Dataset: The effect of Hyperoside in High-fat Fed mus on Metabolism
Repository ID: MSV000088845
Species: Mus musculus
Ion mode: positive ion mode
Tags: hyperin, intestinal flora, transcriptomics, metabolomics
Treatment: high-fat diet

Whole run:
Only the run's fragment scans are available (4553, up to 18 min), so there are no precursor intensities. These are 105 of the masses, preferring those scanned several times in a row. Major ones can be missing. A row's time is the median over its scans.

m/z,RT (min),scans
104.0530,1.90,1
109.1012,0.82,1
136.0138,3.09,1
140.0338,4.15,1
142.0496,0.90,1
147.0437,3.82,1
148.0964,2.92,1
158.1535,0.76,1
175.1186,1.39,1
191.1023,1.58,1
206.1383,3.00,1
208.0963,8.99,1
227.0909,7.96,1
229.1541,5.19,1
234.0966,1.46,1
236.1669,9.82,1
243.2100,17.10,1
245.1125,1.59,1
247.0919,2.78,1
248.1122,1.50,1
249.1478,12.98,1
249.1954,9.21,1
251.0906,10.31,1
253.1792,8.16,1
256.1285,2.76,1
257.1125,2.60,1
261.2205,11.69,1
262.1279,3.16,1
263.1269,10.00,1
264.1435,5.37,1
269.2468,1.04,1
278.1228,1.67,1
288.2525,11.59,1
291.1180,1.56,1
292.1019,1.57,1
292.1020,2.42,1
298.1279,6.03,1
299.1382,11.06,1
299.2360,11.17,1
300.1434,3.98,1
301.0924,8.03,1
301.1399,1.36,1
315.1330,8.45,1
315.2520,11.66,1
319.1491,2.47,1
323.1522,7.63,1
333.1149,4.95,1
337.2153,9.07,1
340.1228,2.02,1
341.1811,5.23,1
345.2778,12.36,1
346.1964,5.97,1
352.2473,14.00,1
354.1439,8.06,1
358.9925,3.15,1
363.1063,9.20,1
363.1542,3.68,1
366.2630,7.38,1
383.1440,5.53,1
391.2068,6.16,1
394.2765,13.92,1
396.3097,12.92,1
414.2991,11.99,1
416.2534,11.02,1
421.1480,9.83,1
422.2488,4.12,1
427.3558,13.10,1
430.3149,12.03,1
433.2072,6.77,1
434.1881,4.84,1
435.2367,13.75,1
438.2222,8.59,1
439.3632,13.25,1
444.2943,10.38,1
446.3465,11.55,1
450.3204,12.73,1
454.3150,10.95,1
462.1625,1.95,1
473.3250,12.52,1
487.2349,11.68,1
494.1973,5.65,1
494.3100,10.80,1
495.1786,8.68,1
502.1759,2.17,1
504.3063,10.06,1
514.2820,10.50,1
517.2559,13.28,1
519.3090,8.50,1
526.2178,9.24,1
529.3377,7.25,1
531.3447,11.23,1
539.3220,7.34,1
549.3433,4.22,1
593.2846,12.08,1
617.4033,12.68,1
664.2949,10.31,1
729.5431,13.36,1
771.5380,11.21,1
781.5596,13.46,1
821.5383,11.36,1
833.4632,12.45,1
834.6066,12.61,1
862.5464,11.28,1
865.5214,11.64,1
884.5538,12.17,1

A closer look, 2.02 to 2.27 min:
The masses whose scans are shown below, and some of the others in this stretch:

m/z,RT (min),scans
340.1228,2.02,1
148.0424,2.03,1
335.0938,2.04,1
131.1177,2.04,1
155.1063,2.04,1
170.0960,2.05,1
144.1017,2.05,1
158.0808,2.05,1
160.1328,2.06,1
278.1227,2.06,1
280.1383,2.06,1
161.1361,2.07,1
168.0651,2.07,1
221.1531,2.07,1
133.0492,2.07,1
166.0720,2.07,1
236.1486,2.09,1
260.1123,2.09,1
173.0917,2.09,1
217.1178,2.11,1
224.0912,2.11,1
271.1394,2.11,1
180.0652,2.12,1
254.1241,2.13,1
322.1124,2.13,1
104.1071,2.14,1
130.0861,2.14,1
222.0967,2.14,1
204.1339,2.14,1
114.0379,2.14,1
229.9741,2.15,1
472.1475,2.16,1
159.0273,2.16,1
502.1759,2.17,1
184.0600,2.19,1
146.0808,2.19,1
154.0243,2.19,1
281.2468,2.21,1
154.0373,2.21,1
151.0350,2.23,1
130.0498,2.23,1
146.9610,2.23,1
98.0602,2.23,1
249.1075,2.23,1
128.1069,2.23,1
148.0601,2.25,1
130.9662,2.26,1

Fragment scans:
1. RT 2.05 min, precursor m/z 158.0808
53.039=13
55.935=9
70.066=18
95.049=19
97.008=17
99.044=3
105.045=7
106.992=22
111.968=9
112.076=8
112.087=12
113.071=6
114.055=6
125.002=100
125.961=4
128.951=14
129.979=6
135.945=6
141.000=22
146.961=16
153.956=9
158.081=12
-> Composition C7H12NO3+; not identified further. Some main peaks are unassigned, so the spectrum may be mixed.

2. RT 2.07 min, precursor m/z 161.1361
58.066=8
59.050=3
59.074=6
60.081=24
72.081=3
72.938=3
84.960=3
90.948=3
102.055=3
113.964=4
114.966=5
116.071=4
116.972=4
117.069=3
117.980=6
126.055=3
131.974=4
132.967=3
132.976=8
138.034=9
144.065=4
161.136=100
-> Ion formula probably C8H18NO2+. What was isolated is the M+1 isotope of that ion.

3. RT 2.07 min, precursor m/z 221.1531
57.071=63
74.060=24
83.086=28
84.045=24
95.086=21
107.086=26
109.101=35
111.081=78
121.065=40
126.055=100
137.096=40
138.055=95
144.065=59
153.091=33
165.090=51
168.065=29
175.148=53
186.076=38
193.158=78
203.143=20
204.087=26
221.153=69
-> Ion formula probably C14H21O2+. The call may need more than this one scan.
Fragment ions:
m/z 57.071 C4H9+ (C10H12O2 lost)
m/z 83.086 C6H11+ (C8H10O2 lost)
m/z 95.086 C7H11+ (C7H10O2 lost)
m/z 107.086 C8H11+ (C6H10O2 lost)
m/z 109.101 C8H13+ (C6H8O2 lost)
m/z 111.081 C7H11O+ (C7H10O lost)
m/z 121.065 C8H9O+ (C6H12O lost)
m/z 137.096 C9H13O+ (C5H8O lost)
m/z 153.091 C9H13O2+ (C5H8 lost)
m/z 165.090 C10H13O2+ (C4H8 lost)
m/z 175.148 C13H19+ (CH2O2 lost)
m/z 193.158 C13H21O+ (CO lost)
m/z 203.143 C14H19O+ (H2O lost)
m/z 221.153 C14H21O2+ (precursor)

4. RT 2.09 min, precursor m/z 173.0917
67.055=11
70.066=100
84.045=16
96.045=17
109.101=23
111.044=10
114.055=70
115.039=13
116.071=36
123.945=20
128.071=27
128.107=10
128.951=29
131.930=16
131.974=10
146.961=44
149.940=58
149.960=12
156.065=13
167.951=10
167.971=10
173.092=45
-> Ion C7H13N2O3+, likely [M+H]+ of C7H12N2O3; structure open.
Structure candidates for C7H12N2O3 [M+H]+, most likely first:
Glycyl-L-proline, NCC(=O)N1CCCC1C(=O)O: 0.11
none of these: 0.89
Fragment ions:
m/z 67.055 C5H7+ (C2H6N2O3 lost)
m/z 70.066 C4H8N+ (C3H5NO3 lost)
m/z 84.045 C4H6NO+ (C3H7NO2 lost)
m/z 96.045 C5H6NO+ (C2H7NO2 lost)
m/z 111.044 C6H7O2+ (CH6N2O lost)
m/z 114.055 C5H8NO2+ (C2H5NO lost)
m/z 115.039 C5H7O3+ (C2H6N2 lost)
m/z 116.071 C5H10NO2+ (C2H3NO lost)
m/z 128.071 C6H10NO2+ (CH3NO lost)
m/z 156.065 C7H10NO3+ (NH3 lost)
m/z 173.092 C7H13N2O3+ (precursor)

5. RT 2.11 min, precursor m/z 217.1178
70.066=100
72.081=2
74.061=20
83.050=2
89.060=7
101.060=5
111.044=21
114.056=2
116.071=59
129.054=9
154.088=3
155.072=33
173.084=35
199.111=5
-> [M+H]+ of C9H16N2O4; a weak lead is prolylthreonine, CC(O)C(NC(=O)C1CCCN1)C(=O)O or something close to it. Likely class: Carboxylic acids and derivatives.
Fragment ions:
m/z 70.066 C4H8N+ (C5H9NO4 lost)
m/z 74.061 C3H8NO+ (C6H9NO3 lost)
m/z 89.060 C4H9O2+ (C5H8N2O2 lost)
m/z 101.060 C5H9O2+ (C4H8N2O2 lost)
m/z 111.044 C6H7O2+ (C3H10N2O2 lost)
m/z 116.071 C5H10NO2+ (C4H7NO2 lost)
m/z 129.054 C6H9O3+ (C3H8N2O lost)

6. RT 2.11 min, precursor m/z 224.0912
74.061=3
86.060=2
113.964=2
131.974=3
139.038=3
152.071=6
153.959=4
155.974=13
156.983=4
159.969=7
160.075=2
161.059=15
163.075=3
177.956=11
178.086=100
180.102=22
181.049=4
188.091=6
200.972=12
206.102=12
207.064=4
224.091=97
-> Ion C11H14NO4+, likely [M+H]+ of C11H13NO4; structure open.
Structure candidates for C11H13NO4 [M+H]+, most likely first:
CC1(C(=O)O)NCCc2cc(O)c(O)cc21: 0.23
3-(3,4-dihydroxyphenyl)-2-(ethylideneamino)propanoic acid, CC=NC(Cc1ccc(O)c(O)c1)C(=O)O: 0.07
CC1NC(C(=O)O)Cc2cc(O)c(O)cc21: 0.05
none of these: 0.65
Fragment ions:
m/z 152.071 C8H10NO2+ (C3H4O2 lost)
m/z 161.059 C10H9O2+ (CH5NO2 lost)
m/z 178.086 C10H12NO2+ (CH2O2 lost)
m/z 180.102 C10H14NO2+ (CO2 lost)
m/z 181.049 C9H9O4+ (C2H5N lost)
m/z 224.091 C11H14NO4+ (precursor)

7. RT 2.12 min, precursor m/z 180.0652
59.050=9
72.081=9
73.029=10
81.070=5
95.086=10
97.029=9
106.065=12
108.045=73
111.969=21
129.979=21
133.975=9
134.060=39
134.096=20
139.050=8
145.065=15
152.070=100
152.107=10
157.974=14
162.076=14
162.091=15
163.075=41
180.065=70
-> Ion formula probably C9H10NO3+. The call may need more than this one scan.
Fragment ions:
m/z 59.050 C3H7O+ (C6H3NO2 lost)
m/z 73.029 C3H5O2+ (C6H5NO lost)
m/z 81.070 C6H9+ (C3HNO3 lost)
m/z 97.029 C5H5O2+ (C4H5NO lost)
m/z 106.065 C7H8N+ (C2H2O3 lost)
m/z 108.045 C6H6NO+ (C3H4O2 lost)
m/z 134.060 C8H8NO+ (CH2O2 lost)
m/z 152.070 C8H10NO2+ (CO lost)
m/z 180.065 C9H10NO3+ (precursor)

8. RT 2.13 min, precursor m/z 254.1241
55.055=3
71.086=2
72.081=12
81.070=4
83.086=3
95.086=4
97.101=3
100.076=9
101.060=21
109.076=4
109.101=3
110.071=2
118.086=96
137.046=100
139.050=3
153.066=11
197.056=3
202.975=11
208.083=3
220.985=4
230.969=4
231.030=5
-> Ion formula probably C10H16N5O3+.
Fragment ions:
m/z 72.081 C4H10N+ (C6H6N4O3 lost)
m/z 95.086 C7H11+ (C3H5N5O3 lost)
m/z 100.076 C5H10NO+ (C5H6N4O2 lost)
m/z 101.060 C5H9O2+ (C5H7N5O lost)
m/z 109.076 C6H9N2+ (C4H7N3O3 lost)
m/z 118.086 C5H12NO2+ (C5H4N4O lost)
m/z 137.046 C5H5N4O+ (C5H11NO2 lost)
m/z 153.066 C7H9N2O2+ (C3H7N3O lost)

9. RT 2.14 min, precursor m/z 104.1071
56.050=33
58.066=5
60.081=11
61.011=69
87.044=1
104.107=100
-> Composition C5H14NO+; not identified further.

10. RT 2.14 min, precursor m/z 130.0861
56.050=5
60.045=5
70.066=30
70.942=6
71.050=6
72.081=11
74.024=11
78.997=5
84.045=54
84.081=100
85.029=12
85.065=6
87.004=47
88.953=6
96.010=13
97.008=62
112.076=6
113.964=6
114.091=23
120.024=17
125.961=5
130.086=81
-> Ion C6H12NO2+, likely [M+H]+ of C6H11NO2; structure open.
Structure candidates for C6H11NO2 [M+H]+, most likely first:
cycloleucine, NC1(C(=O)O)CCCC1: 0.04
Pipecolic acid, O=C(O)C1CCCCN1: 0.04
2-iminohexanoic acid, CCCCC(=N)C(=O)O: 0.04
none of these: 0.88
Fragment ions:
m/z 56.050 C3H6N+ (C3H6O2 lost)
m/z 60.045 C2H6NO+ (C4H6O lost)
m/z 70.066 C4H8N+ (C2H4O2 lost)
m/z 71.050 C4H7O+ (C2H5NO lost)
m/z 72.081 C4H10N+ (C2H2O2 lost)
m/z 74.024 C2H4NO2+ (C4H8 lost)
m/z 84.045 C4H6NO+ (C2H6O lost)
m/z 84.081 C5H10N+ (CH2O2 lost)
m/z 85.029 C4H5O2+ (C2H7N lost)
m/z 85.065 C5H9O+ (CH3NO lost)
m/z 112.076 C6H10NO+ (H2O lost)
m/z 130.086 C6H12NO2+ (precursor)

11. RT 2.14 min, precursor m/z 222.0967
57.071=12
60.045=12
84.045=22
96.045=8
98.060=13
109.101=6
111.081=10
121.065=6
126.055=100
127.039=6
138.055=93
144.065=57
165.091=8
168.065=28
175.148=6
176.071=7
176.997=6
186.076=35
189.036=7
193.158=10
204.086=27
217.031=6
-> Likely N-acetylglucosamine, CC(=O)NC1C(O)OC(CO)C(O)C1O or a close isomer (C8H15NO6, [M+H]+). Likely class: Organooxygen compounds.
Fragment ions:
m/z 57.071 C4H9+ (C4H7NO6 lost)
m/z 60.045 C2H6NO+ (C6H10O5 lost)
m/z 84.045 C4H6NO+ (C4H10O5 lost)
m/z 96.045 C5H6NO+
m/z 98.060 C5H8NO+ (C3H8O5 lost)
m/z 111.081 C7H11O+ (CH5NO5 lost)
m/z 126.055 C6H8NO2+
m/z 127.039 C6H7O3+
m/z 138.055 C7H8NO2+
m/z 144.065 C6H10NO3+ (C2H6O3 lost)
m/z 168.065 C8H10NO3+ (3 H2O lost)
m/z 186.076 C8H12NO4+ (2 H2O lost)
m/z 204.086 C8H14NO5+ (H2O lost)

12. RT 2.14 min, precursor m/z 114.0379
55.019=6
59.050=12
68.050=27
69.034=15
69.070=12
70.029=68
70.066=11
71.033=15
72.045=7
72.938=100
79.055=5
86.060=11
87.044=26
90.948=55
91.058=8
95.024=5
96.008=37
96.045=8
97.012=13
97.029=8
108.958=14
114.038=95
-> Ion formula probably C4H5N2O2+. What was isolated is the M+1 isotope of that ion.

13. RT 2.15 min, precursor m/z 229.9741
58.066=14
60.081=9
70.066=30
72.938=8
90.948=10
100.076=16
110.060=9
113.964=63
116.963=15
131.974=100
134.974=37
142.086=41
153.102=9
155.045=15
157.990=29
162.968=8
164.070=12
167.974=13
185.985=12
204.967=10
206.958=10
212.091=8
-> Reads as inorganic or metal-containing ion.

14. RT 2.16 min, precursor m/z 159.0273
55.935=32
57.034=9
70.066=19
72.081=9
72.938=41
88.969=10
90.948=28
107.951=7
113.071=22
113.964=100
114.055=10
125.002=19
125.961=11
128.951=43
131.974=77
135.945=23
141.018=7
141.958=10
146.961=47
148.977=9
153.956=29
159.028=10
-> By mass alone: 141.018 C6H5O4+. No formula scored well. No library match.

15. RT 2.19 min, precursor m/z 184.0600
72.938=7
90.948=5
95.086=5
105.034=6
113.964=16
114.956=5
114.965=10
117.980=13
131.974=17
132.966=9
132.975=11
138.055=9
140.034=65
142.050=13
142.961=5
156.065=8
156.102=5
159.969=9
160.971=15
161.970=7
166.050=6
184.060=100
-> Ion C8H10NO4+, likely [M+H]+ of C8H9NO4; structure open.

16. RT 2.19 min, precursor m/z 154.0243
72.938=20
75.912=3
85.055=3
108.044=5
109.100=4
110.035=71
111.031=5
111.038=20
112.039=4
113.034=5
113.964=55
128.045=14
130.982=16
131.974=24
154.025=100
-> Ion formula probably C5H4N3O3+. The call may need more than this one scan.

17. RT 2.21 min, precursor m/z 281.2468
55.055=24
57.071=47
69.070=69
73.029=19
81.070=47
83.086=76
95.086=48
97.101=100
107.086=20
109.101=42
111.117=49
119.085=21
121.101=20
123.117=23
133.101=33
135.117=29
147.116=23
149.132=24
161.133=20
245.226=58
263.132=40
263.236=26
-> Composition C18H33O2+; not identified further. Likely class: Fatty Acyls.
Fragment ions:
m/z 55.055 C4H7+
m/z 57.071 C4H9+
m/z 69.070 C5H9+
m/z 73.029 C3H5O2+
m/z 81.070 C6H9+
m/z 83.086 C6H11+ (C12H22O2 lost)
m/z 95.086 C7H11+ (C11H22O2 lost)
m/z 97.101 C7H13+ (C11H20O2 lost)
m/z 107.086 C8H11+ (C10H22O2 lost)
m/z 109.101 C8H13+ (C10H20O2 lost)
m/z 111.117 C8H15+ (C10H18O2 lost)
m/z 119.085 C9H11+
m/z 121.101 C9H13+ (C9H20O2 lost)
m/z 123.117 C9H15+ (C9H18O2 lost)
m/z 133.101 C10H13+
m/z 135.117 C10H15+ (C8H18O2 lost)
m/z 147.116 C11H15+
m/z 149.132 C11H17+ (C7H16O2 lost)
m/z 245.226 C18H29+ (2 H2O lost)
m/z 263.236 C18H31O+ (H2O lost)

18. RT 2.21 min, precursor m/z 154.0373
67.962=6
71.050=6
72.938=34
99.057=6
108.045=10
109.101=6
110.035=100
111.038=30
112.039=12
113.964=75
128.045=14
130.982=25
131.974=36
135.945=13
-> By mass alone: 110.035 C4H4N3O+, 108.045 C6H6NO+. No formula scored well. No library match.

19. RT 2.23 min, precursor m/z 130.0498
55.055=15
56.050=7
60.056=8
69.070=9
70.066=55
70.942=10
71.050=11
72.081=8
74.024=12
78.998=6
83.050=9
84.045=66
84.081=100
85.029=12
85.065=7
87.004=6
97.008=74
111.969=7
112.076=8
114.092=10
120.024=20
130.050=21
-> Composition C5H8NO3+; not identified further.

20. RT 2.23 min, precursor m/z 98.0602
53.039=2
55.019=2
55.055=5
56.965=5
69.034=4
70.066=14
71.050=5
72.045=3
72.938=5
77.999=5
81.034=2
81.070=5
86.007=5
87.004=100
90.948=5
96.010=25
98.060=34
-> Mass differences fit CO to 70.066. No formula scored well. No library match.

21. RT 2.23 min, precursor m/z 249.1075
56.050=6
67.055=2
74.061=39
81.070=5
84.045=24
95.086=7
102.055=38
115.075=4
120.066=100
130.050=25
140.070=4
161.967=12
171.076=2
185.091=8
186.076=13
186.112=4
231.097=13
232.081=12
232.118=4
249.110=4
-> [M+H]+ of C9H16N2O6, probably gamma-glutamylthreonine, CC(O)C(NC(=O)CCC(N)C(=O)O)C(=O)O. Likely class: Carboxylic acids and derivatives.
Structure candidates for C9H16N2O6 [M+H]+, most likely first:
gamma-glutamylthreonine, CC(O)C(NC(=O)CCC(N)C(=O)O)C(=O)O: 0.76
none of these: 0.24
Fragment ions:
m/z 56.050 C3H6N+ (C6H11NO6 lost)
m/z 74.061 C3H8NO+ (C6H9NO5 lost)
m/z 81.070 C6H9+ (C3H8N2O6 lost)
m/z 84.045 C4H6NO+ (C5H11NO5 lost)
m/z 95.086 C7H11+ (C2H6N2O6 lost)
m/z 102.055 C4H8NO2+ from *CCC(N)C(=O)O
m/z 120.066 C4H10NO3+ from *NC(C(=O)O)C(C)O
m/z 130.050 C5H8NO3+ from *C(=O)CCC(N)C(=O)O
m/z 185.091 C8H13N2O3+ (CH2O2 + H2O lost)
m/z 186.076 C8H12NO4+ (CH5NO2 lost)
m/z 231.097 C9H15N2O5+ (H2O lost)
m/z 232.081 C9H14NO6+ (NH3 lost)
m/z 249.110 C9H17N2O6+ (precursor)

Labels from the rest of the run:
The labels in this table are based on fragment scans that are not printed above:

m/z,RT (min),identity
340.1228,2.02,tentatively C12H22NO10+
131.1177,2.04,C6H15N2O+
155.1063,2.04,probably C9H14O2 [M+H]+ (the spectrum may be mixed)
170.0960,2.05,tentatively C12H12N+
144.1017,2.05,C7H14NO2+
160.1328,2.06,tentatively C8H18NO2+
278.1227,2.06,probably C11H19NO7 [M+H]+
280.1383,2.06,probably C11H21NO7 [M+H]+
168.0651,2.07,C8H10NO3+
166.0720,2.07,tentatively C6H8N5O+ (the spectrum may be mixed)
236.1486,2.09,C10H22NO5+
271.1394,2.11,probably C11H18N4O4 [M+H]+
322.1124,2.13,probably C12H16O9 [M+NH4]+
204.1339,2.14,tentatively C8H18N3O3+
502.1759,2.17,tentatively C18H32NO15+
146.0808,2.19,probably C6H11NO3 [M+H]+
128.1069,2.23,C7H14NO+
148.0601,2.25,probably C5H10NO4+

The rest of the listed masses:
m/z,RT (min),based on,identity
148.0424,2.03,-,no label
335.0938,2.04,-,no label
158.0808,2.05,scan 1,probably C7H12NO3+ (the spectrum may be mixed)
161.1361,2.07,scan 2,perhaps an isotope peak of C8H18NO2+
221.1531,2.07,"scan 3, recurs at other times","tentatively C14H21O2+ (perhaps background, or a peak's tail)"
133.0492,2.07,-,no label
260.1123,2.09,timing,probably [M+H-H2O]+ of the molecule that gives 278.1227 (C11H19NO7)
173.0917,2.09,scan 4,probably C7H12N2O3 [M+H]+
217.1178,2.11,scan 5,"tentatively prolylthreonine or an isomer, C9H16N2O4 [M+H]+"
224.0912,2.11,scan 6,probably C11H13NO4 [M+H]+
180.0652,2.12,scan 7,tentatively C9H10NO3+
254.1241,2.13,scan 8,tentatively C10H16N5O3+
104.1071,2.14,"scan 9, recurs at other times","probably C5H14NO+ (perhaps background, or a peak's tail)"
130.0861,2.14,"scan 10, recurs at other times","probably C6H11NO2 [M+H]+ (perhaps background, or a peak's tail)"
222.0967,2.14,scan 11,"likely N-acetylglucosamine or an isomer, C8H15NO6 [M+H]+"
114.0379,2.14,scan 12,perhaps an isotope peak of C4H5N2O2+
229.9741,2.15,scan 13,probably an inorganic or metal-containing ion
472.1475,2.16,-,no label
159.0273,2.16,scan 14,no label
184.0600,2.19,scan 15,probably C8H9NO4 [M+H]+
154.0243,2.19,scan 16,tentatively C5H4N3O3+
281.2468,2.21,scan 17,C18H33O2+
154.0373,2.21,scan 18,no label
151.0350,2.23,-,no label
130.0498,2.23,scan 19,probably C5H8NO3+
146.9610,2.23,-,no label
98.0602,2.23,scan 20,no label
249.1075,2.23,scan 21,"likely gamma-glutamylthreonine, C9H16N2O6 [M+H]+"
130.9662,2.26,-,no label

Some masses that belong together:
- At 2.06 min, 2 masses probably come from one molecule, C11H19NO7: 278.1227 [M+H]+ and 260.1123 [M+H-H2O]+.